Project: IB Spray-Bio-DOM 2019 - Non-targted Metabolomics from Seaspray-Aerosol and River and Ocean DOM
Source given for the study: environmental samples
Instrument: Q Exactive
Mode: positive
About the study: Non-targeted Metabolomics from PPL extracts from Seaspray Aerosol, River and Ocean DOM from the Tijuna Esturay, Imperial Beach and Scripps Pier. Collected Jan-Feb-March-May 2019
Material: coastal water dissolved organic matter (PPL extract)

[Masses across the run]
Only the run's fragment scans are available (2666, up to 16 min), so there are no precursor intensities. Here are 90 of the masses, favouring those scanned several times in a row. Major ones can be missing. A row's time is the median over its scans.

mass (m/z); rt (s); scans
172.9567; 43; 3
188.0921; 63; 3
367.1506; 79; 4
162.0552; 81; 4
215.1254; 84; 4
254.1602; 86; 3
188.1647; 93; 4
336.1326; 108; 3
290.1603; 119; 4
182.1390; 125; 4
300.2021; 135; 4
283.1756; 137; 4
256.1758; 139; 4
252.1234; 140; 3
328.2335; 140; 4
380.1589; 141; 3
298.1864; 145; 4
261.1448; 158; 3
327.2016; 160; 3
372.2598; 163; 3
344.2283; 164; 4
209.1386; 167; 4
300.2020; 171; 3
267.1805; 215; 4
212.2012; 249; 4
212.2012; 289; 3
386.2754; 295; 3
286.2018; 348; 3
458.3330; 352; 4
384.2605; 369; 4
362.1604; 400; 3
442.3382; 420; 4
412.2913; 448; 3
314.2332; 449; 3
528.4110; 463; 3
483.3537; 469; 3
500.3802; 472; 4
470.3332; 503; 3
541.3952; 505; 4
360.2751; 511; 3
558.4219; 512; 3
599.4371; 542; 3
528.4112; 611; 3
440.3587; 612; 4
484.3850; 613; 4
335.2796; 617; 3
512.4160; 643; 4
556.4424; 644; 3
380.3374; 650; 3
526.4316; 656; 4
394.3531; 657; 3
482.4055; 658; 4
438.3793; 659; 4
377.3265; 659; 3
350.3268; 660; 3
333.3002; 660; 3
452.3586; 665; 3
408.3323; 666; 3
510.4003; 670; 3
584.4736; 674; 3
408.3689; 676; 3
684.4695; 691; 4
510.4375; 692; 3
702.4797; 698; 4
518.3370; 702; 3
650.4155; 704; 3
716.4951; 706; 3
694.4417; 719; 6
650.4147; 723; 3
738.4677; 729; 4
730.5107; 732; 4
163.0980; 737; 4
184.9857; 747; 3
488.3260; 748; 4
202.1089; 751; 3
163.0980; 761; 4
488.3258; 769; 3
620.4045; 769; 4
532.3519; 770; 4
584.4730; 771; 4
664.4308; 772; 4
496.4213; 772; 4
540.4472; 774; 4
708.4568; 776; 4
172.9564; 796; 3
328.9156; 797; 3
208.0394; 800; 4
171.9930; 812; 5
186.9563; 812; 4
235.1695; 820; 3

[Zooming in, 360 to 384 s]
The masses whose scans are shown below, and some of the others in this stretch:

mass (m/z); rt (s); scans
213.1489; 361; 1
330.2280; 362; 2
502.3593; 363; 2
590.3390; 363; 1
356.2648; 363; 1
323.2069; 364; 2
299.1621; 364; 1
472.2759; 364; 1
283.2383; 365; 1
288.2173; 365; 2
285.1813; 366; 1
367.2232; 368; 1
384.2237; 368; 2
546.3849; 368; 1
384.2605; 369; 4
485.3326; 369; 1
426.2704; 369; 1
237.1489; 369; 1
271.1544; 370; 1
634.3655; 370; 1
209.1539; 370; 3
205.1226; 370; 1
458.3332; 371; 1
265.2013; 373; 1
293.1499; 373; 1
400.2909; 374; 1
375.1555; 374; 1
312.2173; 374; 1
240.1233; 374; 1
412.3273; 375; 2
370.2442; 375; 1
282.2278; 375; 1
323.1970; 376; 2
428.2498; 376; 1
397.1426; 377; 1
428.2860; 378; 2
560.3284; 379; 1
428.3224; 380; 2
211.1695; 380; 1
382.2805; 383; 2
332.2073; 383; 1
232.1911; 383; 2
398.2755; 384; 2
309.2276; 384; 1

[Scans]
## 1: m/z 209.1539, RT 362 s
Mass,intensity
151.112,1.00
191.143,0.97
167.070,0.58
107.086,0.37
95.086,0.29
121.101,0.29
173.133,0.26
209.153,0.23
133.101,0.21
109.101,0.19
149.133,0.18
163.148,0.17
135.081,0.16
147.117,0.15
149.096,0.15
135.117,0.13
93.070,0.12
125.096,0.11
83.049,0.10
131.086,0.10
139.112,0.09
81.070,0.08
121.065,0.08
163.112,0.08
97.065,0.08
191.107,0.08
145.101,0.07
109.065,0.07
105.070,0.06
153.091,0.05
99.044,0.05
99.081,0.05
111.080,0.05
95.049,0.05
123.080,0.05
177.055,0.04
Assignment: The ion is C13H21O2+. Estimated probability 1.00.
Fragment ions:
81.070 C6H9+
83.049 C5H7O+
93.070 C7H9+
95.049 C6H7O+
95.086 C7H11+
97.065 C6H9O+
99.044 C5H7O2+
99.081 C6H11O+
105.070 C8H9+
107.086 C8H11+
109.065 C7H9O+
109.101 C8H13+
111.080 C7H11O+ (C6H10O lost)
121.065 C8H9O+ (C5H12O lost)
121.101 C9H13+ (C4H8O2 lost)
123.080 C8H11O+ (C5H10O lost)
125.096 C8H13O+ (C5H8O lost)
131.086 C10H11+
133.101 C10H13+ (C3H8O2 lost)
135.081 C9H11O+ (C4H10O lost)
135.117 C10H15+ (C3H6O2 lost)
139.112 C9H15O+ (C4H6O lost)
145.101 C11H13+
147.117 C11H15+ (C2H6O2 lost)
149.096 C10H13O+ (C3H8O lost)
149.133 C11H17+ (C2H4O2 lost)
151.112 C10H15O+ (C3H6O lost)
153.091 C9H13O2+ (C4H8 lost)
163.112 C11H15O+ (C2H6O lost)
163.148 C12H19+ (CH2O2 lost)
173.133 C13H17+ (2 H2O lost)
191.143 C13H19O+ (H2O lost)
209.153 C13H21O2+ precursor
Ranked candidates for C13H20O2 [M+H]+:
CC(=O)C=CC12OC1(C)CCCC2(C)C (0.11)
3,3,5-trimethyl-4-[(E)-3-oxobut-1-enyl]cyclohexan-1-one, CC(=O)C=CC1C(C)CC(=O)CC1(C)C (0.03)
not listed (0.86)

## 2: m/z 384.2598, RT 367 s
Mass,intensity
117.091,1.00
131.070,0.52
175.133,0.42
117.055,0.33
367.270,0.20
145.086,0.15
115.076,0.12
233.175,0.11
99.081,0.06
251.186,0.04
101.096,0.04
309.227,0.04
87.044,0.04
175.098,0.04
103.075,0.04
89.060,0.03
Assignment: C17H38NO8+; most likely C17H34O8 as [M+NH4]+. No structure assigned. Estimated probability 0.93.
Fragment ions:
99.081 C6H11O+
101.096 C6H13O+
115.076 C6H11O2+
117.055 C5H9O3+
117.091 C6H13O2+
131.070 C6H11O3+
145.086 C7H13O3+
175.133 C9H19O3+
233.175 C12H25O4+
251.186 C12H27O5+
309.227 C15H33O6+ (C2H5NO2 lost)

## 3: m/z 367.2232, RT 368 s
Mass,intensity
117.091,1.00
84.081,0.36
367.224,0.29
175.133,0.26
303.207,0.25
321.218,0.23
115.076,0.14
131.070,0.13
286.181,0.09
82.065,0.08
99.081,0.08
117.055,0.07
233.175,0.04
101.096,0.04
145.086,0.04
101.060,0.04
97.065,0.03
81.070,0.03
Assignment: Ion formula probably C19H31N2O5+. Estimated probability 0.79.
Fragment ions:
82.065 C5H8N+
84.081 C5H10N+
99.081 C6H11O+
101.096 C6H13O+
115.076 C6H11O2+
117.055 C5H9O3+
117.091 C6H13O2+
131.070 C6H11O3+
145.086 C7H13O3+
175.133 C9H19O3+
233.175 C12H25O4+
286.181 C18H24NO2+
303.207 C18H27N2O2+ (CH2O2 + H2O lost)
321.218 C18H29N2O3+ (CH2O2 lost)
367.224 C19H31N2O5+ precursor

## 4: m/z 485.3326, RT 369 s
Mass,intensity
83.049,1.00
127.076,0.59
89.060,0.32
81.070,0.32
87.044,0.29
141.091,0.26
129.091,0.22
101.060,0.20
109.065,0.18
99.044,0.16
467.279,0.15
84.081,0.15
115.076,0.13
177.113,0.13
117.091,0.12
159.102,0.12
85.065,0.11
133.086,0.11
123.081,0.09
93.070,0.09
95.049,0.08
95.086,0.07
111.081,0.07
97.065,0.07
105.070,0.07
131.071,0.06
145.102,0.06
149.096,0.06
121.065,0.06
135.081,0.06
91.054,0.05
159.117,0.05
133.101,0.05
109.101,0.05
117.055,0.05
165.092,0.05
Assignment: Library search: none. Formula: undetermined. By mass alone: 165.092 C10H13O2+, 159.117 C12H15+, 159.102 C8H15O3+, 149.096 C10H13O+, 145.102 C11H13+, 141.091 C8H13O2+, 135.081 C9H11O+, 133.101 C10H13+, 133.086 C6H13O3+, 131.071 C6H11O3+, 129.091 C7H13O2+, 127.076 C7H11O2+, 123.081 C8H11O+, 121.065 C8H9O+, 117.091 C6H13O2+, 117.055 C5H9O3+, 115.076 C6H11O2+, 111.081 C7H11O+, 109.101 C8H13+, 109.065 C7H9O+, 105.070 C8H9+, 101.060 C5H9O2+, 99.044 C5H7O2+, 97.065 C6H9O+, 95.086 C7H11+, 95.049 C6H7O+, 93.070 C7H9+, 91.054 C7H7+, 89.060 C4H9O2+, 87.044 C4H7O2+, 85.065 C5H9O+, 84.081 C5H10N+, 83.049 C5H7O+, 81.070 C6H9+. Often a marker: 89.060 (polyethylene glycol unit); isomers are possible.

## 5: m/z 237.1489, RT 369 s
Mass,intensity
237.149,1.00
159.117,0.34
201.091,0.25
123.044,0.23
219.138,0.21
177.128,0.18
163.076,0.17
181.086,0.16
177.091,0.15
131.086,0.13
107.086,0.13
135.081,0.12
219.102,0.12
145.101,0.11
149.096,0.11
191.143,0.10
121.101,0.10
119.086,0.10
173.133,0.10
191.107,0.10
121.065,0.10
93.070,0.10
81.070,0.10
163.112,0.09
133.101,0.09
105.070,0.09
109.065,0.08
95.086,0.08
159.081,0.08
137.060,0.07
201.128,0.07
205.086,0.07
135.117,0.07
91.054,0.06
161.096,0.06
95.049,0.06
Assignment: C14H21O3+; most likely C14H20O3 as [M+H]+. No structure assigned. Estimated probability 0.87.
Fragment ions:
81.070 C6H9+
91.054 C7H7+
93.070 C7H9+
95.049 C6H7O+
95.086 C7H11+
105.070 C8H9+
107.086 C8H11+
109.065 C7H9O+
119.086 C9H11+
121.065 C8H9O+
121.101 C9H13+
123.044 C7H7O2+
131.086 C10H11+
133.101 C10H13+
135.081 C9H11O+
135.117 C10H15+
137.060 C8H9O2+
145.101 C11H13+ (C3H8O3 lost)
149.096 C10H13O+ (C4H8O2 lost)
159.081 C11H11O+
159.117 C12H15+ (C2H6O3 lost)
161.096 C11H13O+ (C3H8O2 lost)
163.076 C10H11O2+ (C4H10O lost)
163.112 C11H15O+ (C3H6O2 lost)
173.133 C13H17+ (CH2O2 + H2O lost)
177.091 C11H13O2+ (C3H8O lost)
177.128 C12H17O+ (C2H4O2 lost)
181.086 C10H13O3+ (C4H8 lost)
191.107 C12H15O2+ (C2H6O lost)
191.143 C13H19O+ (CH2O2 lost)
201.128 C14H17O+ (2 H2O lost)
219.138 C14H19O2+ (H2O lost)
237.149 C14H21O3+ precursor

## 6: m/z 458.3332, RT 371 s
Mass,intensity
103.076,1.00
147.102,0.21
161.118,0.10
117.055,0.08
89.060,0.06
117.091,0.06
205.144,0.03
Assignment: C21H48NO9+; most likely C21H44O9 as [M+NH4]+. No structure assigned. Estimated probability 0.99. Class: Organooxygen compounds.
Fragment ions:
89.060 C4H9O2+
103.076 C5H11O2+
117.055 C5H9O3+
117.091 C6H13O2+
147.102 C7H15O3+
161.118 C8H17O3+

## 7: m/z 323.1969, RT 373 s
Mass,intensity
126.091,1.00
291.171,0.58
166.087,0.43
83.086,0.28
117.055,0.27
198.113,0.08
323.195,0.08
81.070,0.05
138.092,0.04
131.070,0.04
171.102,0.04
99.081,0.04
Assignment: The ion is C17H27N2O4+. A better scan would help confirm this. Estimated probability 0.94.
Fragment ions:
81.070 C6H9+
83.086 C6H11+
117.055 C5H9O3+
126.091 C7H12NO+
138.092 C8H12NO+
166.087 C9H12NO2+
198.113 C10H16NO3+
291.171 C16H23N2O3+ (CH4O lost)
323.195 C17H27N2O4+ precursor

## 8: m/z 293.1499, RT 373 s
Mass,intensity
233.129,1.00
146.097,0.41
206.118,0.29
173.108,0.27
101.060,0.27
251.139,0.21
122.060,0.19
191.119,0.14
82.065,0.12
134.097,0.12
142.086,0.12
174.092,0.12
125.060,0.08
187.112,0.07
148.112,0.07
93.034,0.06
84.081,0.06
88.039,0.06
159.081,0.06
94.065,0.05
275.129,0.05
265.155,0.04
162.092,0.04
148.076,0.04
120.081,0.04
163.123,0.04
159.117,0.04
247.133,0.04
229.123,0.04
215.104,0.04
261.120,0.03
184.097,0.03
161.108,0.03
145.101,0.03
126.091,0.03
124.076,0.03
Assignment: Ion formula probably C15H21N2O4+. Estimated probability 0.79.
Fragment ions:
82.065 C5H8N+
84.081 C5H10N+
88.039 C3H6NO2+
93.034 C6H5O+
94.065 C6H8N+
101.060 C5H9O2+
120.081 C8H10N+
122.060 C7H8NO+
125.060 C7H9O2+
134.097 C9H12N+
142.086 C7H12NO2+
146.097 C10H12N+
148.076 C9H10NO+
148.112 C10H14N+
159.081 C11H11O+
162.092 C10H12NO+
163.123 C10H15N2+
173.108 C11H13N2+
174.092 C11H12NO+
187.112 C13H15O+
191.119 C11H15N2O+
206.118 C12H16NO2+ (C3H5NO2 lost)
233.129 C13H17N2O2+ (C2H4O2 lost)
251.139 C13H19N2O3+ (C2H2O lost)
265.155 C14H21N2O3+ (CO lost)

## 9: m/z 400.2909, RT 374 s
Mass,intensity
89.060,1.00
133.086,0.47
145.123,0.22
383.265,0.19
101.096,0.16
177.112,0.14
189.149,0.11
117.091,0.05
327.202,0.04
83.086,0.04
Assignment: [M+NH4]+ of C18H38O8, probably CCCCOCCOCCOCCOCCOCCOCCOCCO. Estimated probability 0.72.
Fragment ions:
83.086 C6H11+
89.060 C4H9O2+ from *CCOCCO
101.096 C6H13O+ from *CCOCCCC
117.091 C6H13O2+ from *OCCOCCCC
133.086 C6H13O3+ from *CCOCCOCCO
145.123 C8H17O2+ from *CCOCCOCCCC
177.112 C8H17O4+ from *CCOCCOCCOCCO
189.149 C10H21O3+ from *CCOCCOCCOCCCC
327.202 C14H31O8+ from *OCCOCCOCCOCCOCCOCCOCCO
383.265 C18H39O8+ (NH3 lost)
Ranked candidates for C18H38O8 [M+NH4]+:
CCCCOCCOCCOCCOCCOCCOCCOCCO (0.72)
not listed (0.28)

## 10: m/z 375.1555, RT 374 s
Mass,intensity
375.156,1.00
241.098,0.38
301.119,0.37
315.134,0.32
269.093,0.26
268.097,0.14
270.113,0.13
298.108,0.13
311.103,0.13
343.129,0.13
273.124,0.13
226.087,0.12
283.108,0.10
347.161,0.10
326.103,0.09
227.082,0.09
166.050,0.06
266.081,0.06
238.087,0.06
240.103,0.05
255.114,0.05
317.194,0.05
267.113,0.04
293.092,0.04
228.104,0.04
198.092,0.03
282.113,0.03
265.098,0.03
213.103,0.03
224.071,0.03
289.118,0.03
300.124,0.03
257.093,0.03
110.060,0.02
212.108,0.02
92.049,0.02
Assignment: C19H23N2O6+; most likely C19H22N2O6 as [M+H]+. No structure assigned. Estimated probability 0.92.
Fragment ions:
92.049 C6H6N+
110.060 C6H8NO+
166.050 C8H8NO3+
198.092 C13H12NO+
212.108 C14H14NO+
213.103 C13H13N2O+
224.071 C14H10NO2+
226.087 C14H12NO2+
227.082 C13H11N2O2+
238.087 C15H12NO2+
240.103 C15H14NO2+
241.098 C14H13N2O2+
257.093 C14H13N2O3+
265.098 C16H13N2O2+
266.081 C16H12NO3+
267.113 C16H15N2O2+
268.097 C16H14NO3+
269.093 C15H13N2O3+
270.113 C16H16NO3+
273.124 C15H17N2O3+
282.113 C17H16NO3+ (C2H7NO3 lost)
283.108 C16H15N2O3+ (C3H8O3 lost)
289.118 C15H17N2O4+ (C4H6O2 lost)
293.092 C17H13N2O3+
298.108 C17H16NO4+ (C2H7NO2 lost)
300.124 C17H18NO4+ (C2H5NO2 lost)
301.119 C16H17N2O4+ (C3H6O2 lost)
311.103 C17H15N2O4+
315.134 C17H19N2O4+ (C2H4O2 lost)
326.103 C18H16NO5+
343.129 C18H19N2O5+ (CH4O lost)
347.161 C18H23N2O5+ (CO lost)
375.156 C19H23N2O6+ precursor

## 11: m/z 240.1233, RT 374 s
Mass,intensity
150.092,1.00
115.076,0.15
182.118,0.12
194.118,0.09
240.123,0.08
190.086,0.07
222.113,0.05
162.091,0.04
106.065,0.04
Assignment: C12H18NO4+; most likely C12H17NO4 as [M+H]+. No structure assigned. Estimated probability 1.00.
Fragment ions:
115.076 C6H11O2+
150.092 C9H12NO+ (C3H6O3 lost)
162.091 C10H12NO+ (C2H6O3 lost)
182.118 C10H16NO2+ (C2H2O2 lost)
190.086 C11H12NO2+
194.118 C11H16NO2+ (CH2O2 lost)
222.113 C12H16NO3+ (H2O lost)
240.123 C12H18NO4+ precursor

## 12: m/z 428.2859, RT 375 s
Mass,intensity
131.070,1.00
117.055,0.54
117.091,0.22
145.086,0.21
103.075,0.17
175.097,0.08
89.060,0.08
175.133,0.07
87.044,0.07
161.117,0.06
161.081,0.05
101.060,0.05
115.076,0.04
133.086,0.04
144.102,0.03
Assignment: C19H42NO9+; most likely C19H38O9 as [M+NH4]+. No structure assigned. Estimated probability 0.85.
Fragment ions:
87.044 C4H7O2+
89.060 C4H9O2+
101.060 C5H9O2+
103.075 C5H11O2+
115.076 C6H11O2+
117.055 C5H9O3+
117.091 C6H13O2+
131.070 C6H11O3+
145.086 C7H13O3+
161.081 C7H13O4+
161.117 C8H17O3+
175.097 C8H15O4+
175.133 C9H19O3+
Ranked candidates for C19H38O9 [M+NH4]+:
COC(=O)CCOCCOCCOCCOCCOCCOCCOC(C)C (0.18)
CCOCCOCCOCCOCCOCCOCCOCCC(=O)OCC (0.14)
not listed (0.68)

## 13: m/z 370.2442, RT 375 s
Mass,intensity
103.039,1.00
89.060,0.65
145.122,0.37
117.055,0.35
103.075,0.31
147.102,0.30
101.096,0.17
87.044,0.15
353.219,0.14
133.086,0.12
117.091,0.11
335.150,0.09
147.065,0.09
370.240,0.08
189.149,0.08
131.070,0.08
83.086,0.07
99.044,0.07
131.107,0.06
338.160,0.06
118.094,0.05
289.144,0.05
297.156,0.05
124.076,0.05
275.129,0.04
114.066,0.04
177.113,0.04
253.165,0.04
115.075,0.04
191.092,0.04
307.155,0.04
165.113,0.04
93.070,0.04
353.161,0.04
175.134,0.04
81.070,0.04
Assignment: C16H36NO8+; most likely C16H32O8 as [M+NH4]+. No structure assigned. Estimated probability 0.96.
Fragment ions:
83.086 C6H11+
87.044 C4H7O2+
89.060 C4H9O2+
99.044 C5H7O2+
101.096 C6H13O+
103.039 C4H7O3+
103.075 C5H11O2+
115.075 C6H11O2+
117.055 C5H9O3+
117.091 C6H13O2+
131.070 C6H11O3+
131.107 C7H15O2+
133.086 C6H13O3+
145.122 C8H17O2+
147.065 C6H11O4+
147.102 C7H15O3+
177.113 C8H17O4+
189.149 C10H21O3+
191.092 C8H15O5+
253.165 C11H25O6+
297.156 C12H25O8+ (C4H11N lost)
370.240 C16H36NO8+ precursor
Ranked candidates for C16H32O8 [M+NH4]+:
CCCCOCCOCCOCCOCCOCCOCC(=O)O (0.43)
not listed (0.57)

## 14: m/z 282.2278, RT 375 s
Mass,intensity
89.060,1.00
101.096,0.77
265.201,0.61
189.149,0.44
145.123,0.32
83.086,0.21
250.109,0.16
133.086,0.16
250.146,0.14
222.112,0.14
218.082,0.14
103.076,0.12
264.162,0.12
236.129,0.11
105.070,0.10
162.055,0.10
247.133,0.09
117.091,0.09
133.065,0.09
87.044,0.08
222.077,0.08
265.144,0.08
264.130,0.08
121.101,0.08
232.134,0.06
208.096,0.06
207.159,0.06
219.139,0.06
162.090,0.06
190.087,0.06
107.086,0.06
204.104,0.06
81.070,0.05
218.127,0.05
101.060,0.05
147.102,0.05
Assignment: C13H32NO5+; most likely C13H28O5 as [M+NH4]+. No structure assigned. Estimated probability 0.96. Class: Organooxygen compounds.
Fragment ions:
81.070 C6H9+
83.086 C6H11+
87.044 C4H7O2+
89.060 C4H9O2+
101.060 C5H9O2+
101.096 C6H13O+
103.076 C5H11O2+
105.070 C8H9+
107.086 C8H11+
117.091 C6H13O2+
121.101 C9H13+
133.086 C6H13O3+
145.123 C8H17O2+
147.102 C7H15O3+
189.149 C10H21O3+
207.159 C10H23O4+ (C3H9NO lost)
265.201 C13H29O5+ (NH3 lost)
Ranked candidates for C13H28O5 [M+NH4]+:
1-[2-[2-(2-butoxyethoxy)ethoxy]ethoxy]propan-2-ol, CCCCOCCOCCOCCOCC(C)O (0.18)
3-[2-[2-(2-butoxyethoxy)ethoxy]ethoxy]propan-1-ol, CCCCOCCOCCOCCOCCCO (in silico) (0.05)
not listed (0.77)

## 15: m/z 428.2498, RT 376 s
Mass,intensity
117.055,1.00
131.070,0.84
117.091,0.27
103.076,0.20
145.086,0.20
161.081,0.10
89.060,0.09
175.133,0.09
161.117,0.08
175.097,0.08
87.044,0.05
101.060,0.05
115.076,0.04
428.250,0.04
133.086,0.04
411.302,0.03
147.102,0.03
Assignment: C18H38NO10+; most likely C18H34O10 as [M+NH4]+. No structure assigned. Estimated probability 0.84. Class: Carboxylic acids and derivatives.
Fragment ions:
87.044 C4H7O2+
89.060 C4H9O2+
101.060 C5H9O2+
103.076 C5H11O2+
115.076 C6H11O2+
117.055 C5H9O3+
117.091 C6H13O2+
131.070 C6H11O3+
145.086 C7H13O3+
161.081 C7H13O4+
161.117 C8H17O3+
175.097 C8H15O4+
175.133 C9H19O3+
428.250 C18H38NO10+ precursor
Ranked candidates for C18H34O10 [M+NH4]+:
CCOC(=O)COCCOCCOCCOCCOCCOCC(=O)OCC (0.23)
COC(=O)CCOCCOCCOCCOCCOCCOCCC(=O)OC (0.08)
O=CCOCCOCCOCCOCCOCCOCCOCCOCC=O (0.06)
CCOC(=O)CCOCCOCCOCCOCCOCCOCC(=O)OC (0.03)
not listed (0.60)

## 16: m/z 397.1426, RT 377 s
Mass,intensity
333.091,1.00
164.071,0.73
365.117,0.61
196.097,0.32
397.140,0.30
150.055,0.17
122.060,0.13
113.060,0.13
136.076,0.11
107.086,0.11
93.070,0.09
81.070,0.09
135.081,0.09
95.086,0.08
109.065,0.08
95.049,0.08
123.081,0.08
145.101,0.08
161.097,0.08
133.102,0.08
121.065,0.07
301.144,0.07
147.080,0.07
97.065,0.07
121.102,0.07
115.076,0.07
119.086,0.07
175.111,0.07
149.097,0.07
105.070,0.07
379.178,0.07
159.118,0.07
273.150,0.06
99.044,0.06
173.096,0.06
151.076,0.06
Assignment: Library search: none. Ranked ion formulas (unconfirmed): C18H25N2O6S+, score 0.20. Mass differences fit CH4O to 365.117. By mass alone: 173.096 C12H13O+, 151.076 C9H11O2+, 149.097 C10H13O+, 145.101 C11H13+, 136.076 C8H10NO+, 135.081 C9H11O+, 133.102 C10H13+, 123.081 C8H11O+, 122.060 C7H8NO+, 121.102 C9H13+, 121.065 C8H9O+, 119.086 C9H11+, 115.076 C6H11O2+, 113.060 C6H9O2+, 109.065 C7H9O+, 107.086 C8H11+, 105.070 C8H9+, 99.044 C5H7O2+, 97.065 C6H9O+, 95.086 C7H11+, 95.049 C6H7O+, 93.070 C7H9+, 81.070 C6H9+.

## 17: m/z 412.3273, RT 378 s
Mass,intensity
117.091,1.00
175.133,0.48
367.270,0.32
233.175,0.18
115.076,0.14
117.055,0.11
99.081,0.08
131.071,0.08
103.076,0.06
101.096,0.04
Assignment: Ion formula probably C20H46NO7+. Estimated probability 0.59.
Fragment ions:
99.081 C6H11O+
103.076 C5H11O2+
115.076 C6H11O2+
117.055 C5H9O3+
117.091 C6H13O2+
131.071 C6H11O3+
175.133 C9H19O3+
367.270 C18H39O7+ (C2H7N lost)
Ranked candidates for C20H42O7 [M+NH4]+:
CCOCC(C)OCC(C)OCC(C)OCC(C)OCC(C)OCC(C)O (0.32)
CCOC(C)COC(C)COC(C)COC(C)COC(C)COC(C)CO (0.15)
not listed (0.53)

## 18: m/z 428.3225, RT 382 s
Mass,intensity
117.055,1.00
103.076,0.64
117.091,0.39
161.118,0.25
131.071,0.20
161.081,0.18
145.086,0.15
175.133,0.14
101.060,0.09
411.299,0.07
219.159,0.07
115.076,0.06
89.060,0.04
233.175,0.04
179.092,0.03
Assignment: C20H46NO8+; most likely C20H42O8 as [M+NH4]+. No structure assigned. Estimated probability 0.82.
Fragment ions:
89.060 C4H9O2+
101.060 C5H9O2+
103.076 C5H11O2+
115.076 C6H11O2+
117.055 C5H9O3+
117.091 C6H13O2+
131.071 C6H11O3+
145.086 C7H13O3+
161.081 C7H13O4+
161.118 C8H17O3+
175.133 C9H19O3+
219.159 C11H23O4+
233.175 C12H25O4+

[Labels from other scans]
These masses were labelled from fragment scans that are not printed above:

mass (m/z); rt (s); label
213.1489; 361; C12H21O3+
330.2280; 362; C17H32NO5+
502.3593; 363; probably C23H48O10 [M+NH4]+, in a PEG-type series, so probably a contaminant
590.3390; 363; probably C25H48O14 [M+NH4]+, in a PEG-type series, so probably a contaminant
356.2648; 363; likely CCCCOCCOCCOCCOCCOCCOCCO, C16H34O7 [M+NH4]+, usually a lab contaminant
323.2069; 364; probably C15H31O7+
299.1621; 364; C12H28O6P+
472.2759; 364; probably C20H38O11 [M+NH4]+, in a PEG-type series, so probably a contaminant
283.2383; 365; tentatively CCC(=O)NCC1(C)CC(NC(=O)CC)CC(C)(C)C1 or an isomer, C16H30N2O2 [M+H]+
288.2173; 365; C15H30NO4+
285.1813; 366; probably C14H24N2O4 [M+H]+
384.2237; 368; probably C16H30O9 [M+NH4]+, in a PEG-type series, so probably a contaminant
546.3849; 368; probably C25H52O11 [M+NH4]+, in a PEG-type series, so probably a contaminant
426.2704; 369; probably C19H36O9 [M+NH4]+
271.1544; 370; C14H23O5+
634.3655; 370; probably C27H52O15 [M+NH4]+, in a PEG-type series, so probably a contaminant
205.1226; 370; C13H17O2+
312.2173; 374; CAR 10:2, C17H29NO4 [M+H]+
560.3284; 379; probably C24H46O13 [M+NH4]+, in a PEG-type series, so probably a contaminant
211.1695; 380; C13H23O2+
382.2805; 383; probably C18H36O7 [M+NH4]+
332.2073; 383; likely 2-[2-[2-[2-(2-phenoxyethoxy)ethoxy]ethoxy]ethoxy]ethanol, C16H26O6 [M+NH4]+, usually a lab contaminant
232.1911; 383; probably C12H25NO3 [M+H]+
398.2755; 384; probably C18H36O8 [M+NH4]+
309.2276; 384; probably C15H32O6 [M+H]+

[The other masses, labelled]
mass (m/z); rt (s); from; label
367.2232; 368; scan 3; tentatively C19H31N2O5+
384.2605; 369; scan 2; probably C17H34O8 [M+NH4]+, in a PEG-type series, so probably a contaminant
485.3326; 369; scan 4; not assigned
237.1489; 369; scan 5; probably C14H20O3 [M+H]+
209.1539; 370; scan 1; C13H21O2+
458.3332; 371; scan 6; probably C21H44O9 [M+NH4]+, in a PEG-type series, so probably a contaminant
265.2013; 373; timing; probably [M+H]+ of the molecule that gives 282.2278 (C13H28O5), in a PEG-type series, so probably a contaminant
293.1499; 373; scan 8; tentatively C15H21N2O4+
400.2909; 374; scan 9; likely CCCCOCCOCCOCCOCCOCCOCCOCCO, C18H38O8 [M+NH4]+, usually a lab contaminant
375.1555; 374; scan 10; probably C19H22N2O6 [M+H]+
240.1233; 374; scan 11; probably C12H17NO4 [M+H]+
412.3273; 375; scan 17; tentatively C20H46NO7+
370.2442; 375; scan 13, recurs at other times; probably C16H32O8 [M+NH4]+ (perhaps background, or a peak's tail)
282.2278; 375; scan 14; probably C13H28O5 [M+NH4]+, in a PEG-type series, so probably a contaminant
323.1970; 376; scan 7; probably C17H27N2O4+
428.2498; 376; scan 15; probably C18H34O10 [M+NH4]+, in a PEG-type series, so probably a contaminant
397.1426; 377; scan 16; not assigned
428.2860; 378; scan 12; probably C19H38O9 [M+NH4]+, in a PEG-type series, so probably a contaminant
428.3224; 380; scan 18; probably C20H42O8 [M+NH4]+

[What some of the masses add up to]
- At 375 s, 2 masses probably come from one molecule, C13H28O5, in a PEG-type series, so probably a contaminant: 282.2278 [M+NH4]+ and 265.2013 [M+H]+.